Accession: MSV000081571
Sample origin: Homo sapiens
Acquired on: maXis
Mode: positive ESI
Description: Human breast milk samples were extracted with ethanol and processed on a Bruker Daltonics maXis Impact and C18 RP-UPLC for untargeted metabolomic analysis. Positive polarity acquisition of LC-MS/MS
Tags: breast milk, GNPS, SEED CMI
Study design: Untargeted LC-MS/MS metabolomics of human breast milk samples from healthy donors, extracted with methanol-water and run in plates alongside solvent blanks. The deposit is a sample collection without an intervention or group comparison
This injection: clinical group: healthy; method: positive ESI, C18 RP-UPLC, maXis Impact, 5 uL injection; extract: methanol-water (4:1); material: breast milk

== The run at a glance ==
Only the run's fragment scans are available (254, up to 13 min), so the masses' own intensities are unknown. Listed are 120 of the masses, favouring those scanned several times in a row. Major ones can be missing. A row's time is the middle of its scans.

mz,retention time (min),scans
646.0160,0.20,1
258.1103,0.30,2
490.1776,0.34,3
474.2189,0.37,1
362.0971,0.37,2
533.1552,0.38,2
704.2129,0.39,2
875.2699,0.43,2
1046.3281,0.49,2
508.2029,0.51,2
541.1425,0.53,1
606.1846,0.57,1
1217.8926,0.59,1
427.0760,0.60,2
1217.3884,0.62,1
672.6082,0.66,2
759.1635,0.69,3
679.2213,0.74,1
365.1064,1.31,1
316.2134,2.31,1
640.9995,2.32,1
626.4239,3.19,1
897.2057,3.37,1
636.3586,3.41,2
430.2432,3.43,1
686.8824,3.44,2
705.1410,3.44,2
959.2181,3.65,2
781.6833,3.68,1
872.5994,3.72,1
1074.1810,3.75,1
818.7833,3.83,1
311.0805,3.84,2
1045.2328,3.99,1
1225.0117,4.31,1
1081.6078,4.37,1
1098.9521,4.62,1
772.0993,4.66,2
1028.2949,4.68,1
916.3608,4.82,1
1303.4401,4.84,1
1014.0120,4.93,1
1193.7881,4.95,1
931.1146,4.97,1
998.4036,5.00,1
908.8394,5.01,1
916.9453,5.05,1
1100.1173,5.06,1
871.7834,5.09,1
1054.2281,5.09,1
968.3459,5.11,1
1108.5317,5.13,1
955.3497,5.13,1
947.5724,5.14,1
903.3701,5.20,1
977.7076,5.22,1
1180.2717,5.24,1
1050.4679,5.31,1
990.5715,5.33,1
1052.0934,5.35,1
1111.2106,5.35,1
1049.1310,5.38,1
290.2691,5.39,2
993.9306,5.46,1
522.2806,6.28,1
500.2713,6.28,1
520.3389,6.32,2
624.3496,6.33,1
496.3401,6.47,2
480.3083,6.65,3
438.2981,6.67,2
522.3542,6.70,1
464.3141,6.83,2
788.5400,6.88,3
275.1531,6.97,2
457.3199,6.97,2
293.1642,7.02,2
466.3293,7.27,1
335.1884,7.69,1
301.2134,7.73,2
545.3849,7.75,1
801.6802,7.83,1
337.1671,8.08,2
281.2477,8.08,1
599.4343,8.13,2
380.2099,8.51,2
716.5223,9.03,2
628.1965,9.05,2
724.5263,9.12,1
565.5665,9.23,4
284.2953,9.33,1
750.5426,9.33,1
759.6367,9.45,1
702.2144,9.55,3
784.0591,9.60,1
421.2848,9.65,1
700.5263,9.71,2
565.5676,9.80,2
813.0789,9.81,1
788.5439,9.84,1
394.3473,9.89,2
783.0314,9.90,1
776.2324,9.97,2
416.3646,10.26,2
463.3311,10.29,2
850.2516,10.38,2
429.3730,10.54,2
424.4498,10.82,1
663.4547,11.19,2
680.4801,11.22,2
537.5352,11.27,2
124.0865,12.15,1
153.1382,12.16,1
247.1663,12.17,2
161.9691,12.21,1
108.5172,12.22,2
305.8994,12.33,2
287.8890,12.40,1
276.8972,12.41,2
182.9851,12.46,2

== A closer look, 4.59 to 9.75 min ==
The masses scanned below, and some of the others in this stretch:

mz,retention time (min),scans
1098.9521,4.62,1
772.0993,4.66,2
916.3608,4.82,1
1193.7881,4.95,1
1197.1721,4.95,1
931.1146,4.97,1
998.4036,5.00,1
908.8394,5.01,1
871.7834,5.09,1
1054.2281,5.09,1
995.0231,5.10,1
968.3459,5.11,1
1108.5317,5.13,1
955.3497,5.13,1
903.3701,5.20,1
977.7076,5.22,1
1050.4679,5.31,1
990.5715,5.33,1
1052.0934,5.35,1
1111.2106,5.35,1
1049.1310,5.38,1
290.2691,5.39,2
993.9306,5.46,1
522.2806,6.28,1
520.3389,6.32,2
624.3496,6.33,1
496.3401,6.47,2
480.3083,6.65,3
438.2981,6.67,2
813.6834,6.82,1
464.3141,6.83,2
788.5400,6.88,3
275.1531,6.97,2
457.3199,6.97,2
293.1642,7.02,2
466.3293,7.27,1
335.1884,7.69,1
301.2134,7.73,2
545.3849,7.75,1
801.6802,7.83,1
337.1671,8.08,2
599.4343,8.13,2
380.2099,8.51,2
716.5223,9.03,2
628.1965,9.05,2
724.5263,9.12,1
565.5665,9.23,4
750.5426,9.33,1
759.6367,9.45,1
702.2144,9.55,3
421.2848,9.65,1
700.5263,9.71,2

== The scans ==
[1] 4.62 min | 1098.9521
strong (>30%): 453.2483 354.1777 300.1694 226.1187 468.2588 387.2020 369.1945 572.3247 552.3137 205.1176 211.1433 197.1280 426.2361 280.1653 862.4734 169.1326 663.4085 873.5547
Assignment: Unassigned.

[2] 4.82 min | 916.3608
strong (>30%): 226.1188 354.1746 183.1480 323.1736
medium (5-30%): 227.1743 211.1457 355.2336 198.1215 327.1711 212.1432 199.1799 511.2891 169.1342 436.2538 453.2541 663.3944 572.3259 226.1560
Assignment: Fragments with one fitting formula: 169.1342 C9H17N2O+.

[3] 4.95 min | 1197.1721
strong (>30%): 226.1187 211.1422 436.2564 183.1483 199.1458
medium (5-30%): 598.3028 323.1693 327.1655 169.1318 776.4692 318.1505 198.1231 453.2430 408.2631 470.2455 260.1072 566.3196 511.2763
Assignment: No confident match or formula.

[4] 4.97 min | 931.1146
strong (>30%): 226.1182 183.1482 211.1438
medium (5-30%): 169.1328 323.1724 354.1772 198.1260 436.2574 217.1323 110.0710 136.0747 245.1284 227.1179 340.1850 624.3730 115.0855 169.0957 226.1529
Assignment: Fragments with one fitting formula: 110.0710 C5H8N3+. Commonly read as 110.0710 (histidine immonium), though other structures fit.

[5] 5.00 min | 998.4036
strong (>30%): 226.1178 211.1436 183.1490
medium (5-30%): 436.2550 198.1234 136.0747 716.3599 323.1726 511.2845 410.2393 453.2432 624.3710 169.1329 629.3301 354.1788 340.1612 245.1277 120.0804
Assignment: Fragments with one fitting formula: 120.0804 C8H10N+.

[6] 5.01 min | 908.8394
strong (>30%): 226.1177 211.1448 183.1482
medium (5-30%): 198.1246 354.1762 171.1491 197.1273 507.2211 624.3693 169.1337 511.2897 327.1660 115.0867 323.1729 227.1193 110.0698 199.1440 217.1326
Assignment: Fragments with one fitting formula: 169.1337 C9H17N2O+, 115.0867 C5H11N2O+.

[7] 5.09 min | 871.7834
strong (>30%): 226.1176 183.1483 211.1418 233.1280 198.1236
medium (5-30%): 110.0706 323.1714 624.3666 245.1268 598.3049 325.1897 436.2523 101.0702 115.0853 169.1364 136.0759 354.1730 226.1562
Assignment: Fragments with one fitting formula: 136.0759 C8H10NO+, 110.0706 C5H8N3+, 101.0702 C4H9N2O+. Commonly read as 136.0759 (tyrosine immonium), 110.0706 (histidine immonium), though other structures fit.

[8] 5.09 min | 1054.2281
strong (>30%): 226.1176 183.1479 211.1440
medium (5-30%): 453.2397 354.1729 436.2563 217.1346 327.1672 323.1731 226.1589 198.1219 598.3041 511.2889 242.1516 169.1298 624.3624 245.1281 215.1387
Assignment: No confident match or formula.

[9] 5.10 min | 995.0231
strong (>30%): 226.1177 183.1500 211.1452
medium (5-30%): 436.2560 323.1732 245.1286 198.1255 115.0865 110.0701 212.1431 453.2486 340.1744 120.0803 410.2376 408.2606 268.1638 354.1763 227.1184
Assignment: Fragments with one fitting formula: 120.0803 C8H10N+, 115.0865 C5H11N2O+. Commonly read as 120.0803 (phenylalanine immonium), though other structures fit.

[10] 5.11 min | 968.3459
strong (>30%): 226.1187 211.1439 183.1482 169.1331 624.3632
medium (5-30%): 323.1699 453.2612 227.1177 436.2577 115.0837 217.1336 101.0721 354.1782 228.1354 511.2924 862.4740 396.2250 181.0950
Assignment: Unassigned.

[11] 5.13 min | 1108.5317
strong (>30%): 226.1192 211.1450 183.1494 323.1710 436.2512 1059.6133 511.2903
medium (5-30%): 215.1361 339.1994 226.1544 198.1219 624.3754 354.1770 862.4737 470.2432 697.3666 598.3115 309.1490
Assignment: Unknown.

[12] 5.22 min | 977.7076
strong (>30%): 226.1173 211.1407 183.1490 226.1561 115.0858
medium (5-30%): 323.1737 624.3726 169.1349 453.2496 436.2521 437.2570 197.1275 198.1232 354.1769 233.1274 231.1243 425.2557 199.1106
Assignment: Fragments with one fitting formula: 115.0858 C5H11N2O+.

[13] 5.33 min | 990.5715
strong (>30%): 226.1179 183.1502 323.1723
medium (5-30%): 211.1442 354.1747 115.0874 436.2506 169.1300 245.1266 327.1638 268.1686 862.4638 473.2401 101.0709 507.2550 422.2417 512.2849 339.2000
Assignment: Fragments with one fitting formula: 115.0874 C5H11N2O+, 101.0709 C4H9N2O+.

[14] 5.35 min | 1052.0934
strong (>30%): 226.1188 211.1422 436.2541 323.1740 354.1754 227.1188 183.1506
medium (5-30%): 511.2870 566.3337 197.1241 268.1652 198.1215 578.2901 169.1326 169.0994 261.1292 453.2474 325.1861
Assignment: No confident match or formula.

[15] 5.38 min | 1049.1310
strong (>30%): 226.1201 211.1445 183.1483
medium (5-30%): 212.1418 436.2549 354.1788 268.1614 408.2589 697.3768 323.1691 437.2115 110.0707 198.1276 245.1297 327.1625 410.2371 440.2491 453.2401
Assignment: Fragments with one fitting formula: 110.0707 C5H8N3+. Commonly read as 110.0707 (histidine immonium), though other structures fit.

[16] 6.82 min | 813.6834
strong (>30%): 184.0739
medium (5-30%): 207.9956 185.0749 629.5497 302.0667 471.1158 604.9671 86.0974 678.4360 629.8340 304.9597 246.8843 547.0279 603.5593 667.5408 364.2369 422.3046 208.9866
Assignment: Lipid: SM 42:2;O2 (C47H93N2O6P, [M+H]+).
Fragment ions: 86.0974 C5H12N+; 184.0739 C5H15NO4P+; 603.5593 C35H76N2O3P+; 667.5408 C40H76O5P+

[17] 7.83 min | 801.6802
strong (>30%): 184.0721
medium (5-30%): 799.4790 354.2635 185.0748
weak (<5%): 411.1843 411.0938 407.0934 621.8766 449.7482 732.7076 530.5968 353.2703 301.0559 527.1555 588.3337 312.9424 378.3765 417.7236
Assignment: SM 41:1;O2, C46H93N2O6P, [M+H]+; sphingomyelin by its class-specific fragments.

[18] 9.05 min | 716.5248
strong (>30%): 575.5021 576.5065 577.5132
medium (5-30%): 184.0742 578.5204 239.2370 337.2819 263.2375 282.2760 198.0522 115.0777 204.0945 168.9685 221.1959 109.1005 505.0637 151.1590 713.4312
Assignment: Ion formula C39H75NO8P+; adduct and structure open. Confidence 1.00.
Fragment ions: 109.1005 C8H13+; 184.0742 C5H15NO4P+; 198.0522 C5H13NO5P+; 239.2370 C16H31O+; 263.2375 C18H31O+; 575.5021 C37H67O4+

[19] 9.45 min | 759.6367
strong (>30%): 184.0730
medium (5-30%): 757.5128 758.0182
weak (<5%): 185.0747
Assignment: Level 3: SM 38:1;O2 | C43H87N2O6P | [M+H]+.
Fragment ions: 184.0730 C5H15NO4P+

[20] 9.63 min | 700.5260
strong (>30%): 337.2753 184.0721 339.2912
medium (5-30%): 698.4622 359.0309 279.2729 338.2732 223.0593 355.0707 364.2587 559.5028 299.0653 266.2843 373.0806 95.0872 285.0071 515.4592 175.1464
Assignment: Ion formula C39H75NO7P+; adduct and structure open. Confidence 0.99. Likely class: Glycerophospholipids.
Fragment ions: 266.2843 C18H36N+; 337.2753 C21H37O3+; 339.2912 C24H37N+•

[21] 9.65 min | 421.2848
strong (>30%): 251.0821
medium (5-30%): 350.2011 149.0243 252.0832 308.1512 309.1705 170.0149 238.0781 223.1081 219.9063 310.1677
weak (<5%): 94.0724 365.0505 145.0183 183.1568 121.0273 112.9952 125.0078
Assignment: [M+H]+ of C27H36N2O2; a weak lead is 1-(2-ethylhexylamino)-4-(pentylamino)anthracene-9,10-dione, CCCCCNc1ccc(NCC(CC)CCCC)c2c1C(=O)c1ccccc1C2=O or something close to it. Confidence 0.50.
Structure candidates for C27H36N2O2 [M+H]+, most likely first: 1-(2-ethylhexylamino)-4-(pentylamino)anthracene-9,10-dione, CCCCCNc1ccc(NCC(CC)CCCC)c2c1C(=O)c1ccccc1C2=O: 0.21; CCCCC(CC)CNc1ccc(NCCC(C)C)c2c1C(=O)c1ccccc1C2=O: 0.19; other: 0.60
Fragment ions: 251.0821 C15H11N2O2+; 308.1512 C19H20N2O2+•

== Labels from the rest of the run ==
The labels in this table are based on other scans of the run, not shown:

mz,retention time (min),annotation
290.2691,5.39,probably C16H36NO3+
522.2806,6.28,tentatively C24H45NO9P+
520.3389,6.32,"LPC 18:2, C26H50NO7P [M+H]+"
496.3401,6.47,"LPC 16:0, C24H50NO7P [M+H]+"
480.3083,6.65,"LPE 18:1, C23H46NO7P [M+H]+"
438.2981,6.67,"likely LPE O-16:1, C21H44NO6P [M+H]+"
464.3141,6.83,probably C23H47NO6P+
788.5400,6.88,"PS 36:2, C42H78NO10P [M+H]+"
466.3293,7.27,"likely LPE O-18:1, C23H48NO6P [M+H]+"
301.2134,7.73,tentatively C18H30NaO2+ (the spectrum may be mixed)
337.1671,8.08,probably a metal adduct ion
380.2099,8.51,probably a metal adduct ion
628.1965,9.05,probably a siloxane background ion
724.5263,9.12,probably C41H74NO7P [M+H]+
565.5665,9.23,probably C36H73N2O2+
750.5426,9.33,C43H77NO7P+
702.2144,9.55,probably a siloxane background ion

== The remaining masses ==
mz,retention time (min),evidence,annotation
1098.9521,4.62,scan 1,not assigned
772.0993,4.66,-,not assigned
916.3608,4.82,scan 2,not assigned
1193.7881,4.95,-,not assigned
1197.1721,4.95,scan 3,not assigned
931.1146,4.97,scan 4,not assigned
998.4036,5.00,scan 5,not assigned
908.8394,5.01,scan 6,not assigned
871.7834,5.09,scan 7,not assigned
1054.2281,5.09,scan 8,not assigned
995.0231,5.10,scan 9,not assigned
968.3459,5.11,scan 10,not assigned
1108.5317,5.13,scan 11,not assigned
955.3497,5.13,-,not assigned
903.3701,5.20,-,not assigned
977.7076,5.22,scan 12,not assigned
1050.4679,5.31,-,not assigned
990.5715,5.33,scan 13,not assigned
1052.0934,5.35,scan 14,not assigned
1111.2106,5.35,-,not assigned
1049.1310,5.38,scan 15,not assigned
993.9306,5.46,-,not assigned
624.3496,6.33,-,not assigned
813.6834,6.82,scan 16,"SM 42:2;O2, C47H93N2O6P [M+H]+"
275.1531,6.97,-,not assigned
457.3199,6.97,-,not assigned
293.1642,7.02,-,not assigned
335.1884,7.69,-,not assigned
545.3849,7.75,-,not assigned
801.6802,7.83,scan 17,"SM 41:1;O2, C46H93N2O6P [M+H]+"
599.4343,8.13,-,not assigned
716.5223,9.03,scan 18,C39H75NO8P+
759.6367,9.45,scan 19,"SM 38:1;O2, C43H87N2O6P [M+H]+"
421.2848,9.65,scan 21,"tentatively 1-(2-ethylhexylamino)-4-(pentylamino)anthracene-9,10-dione or an isomer, C27H36N2O2 [M+H]+, usually a lab contaminant"
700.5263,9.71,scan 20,C39H75NO7P+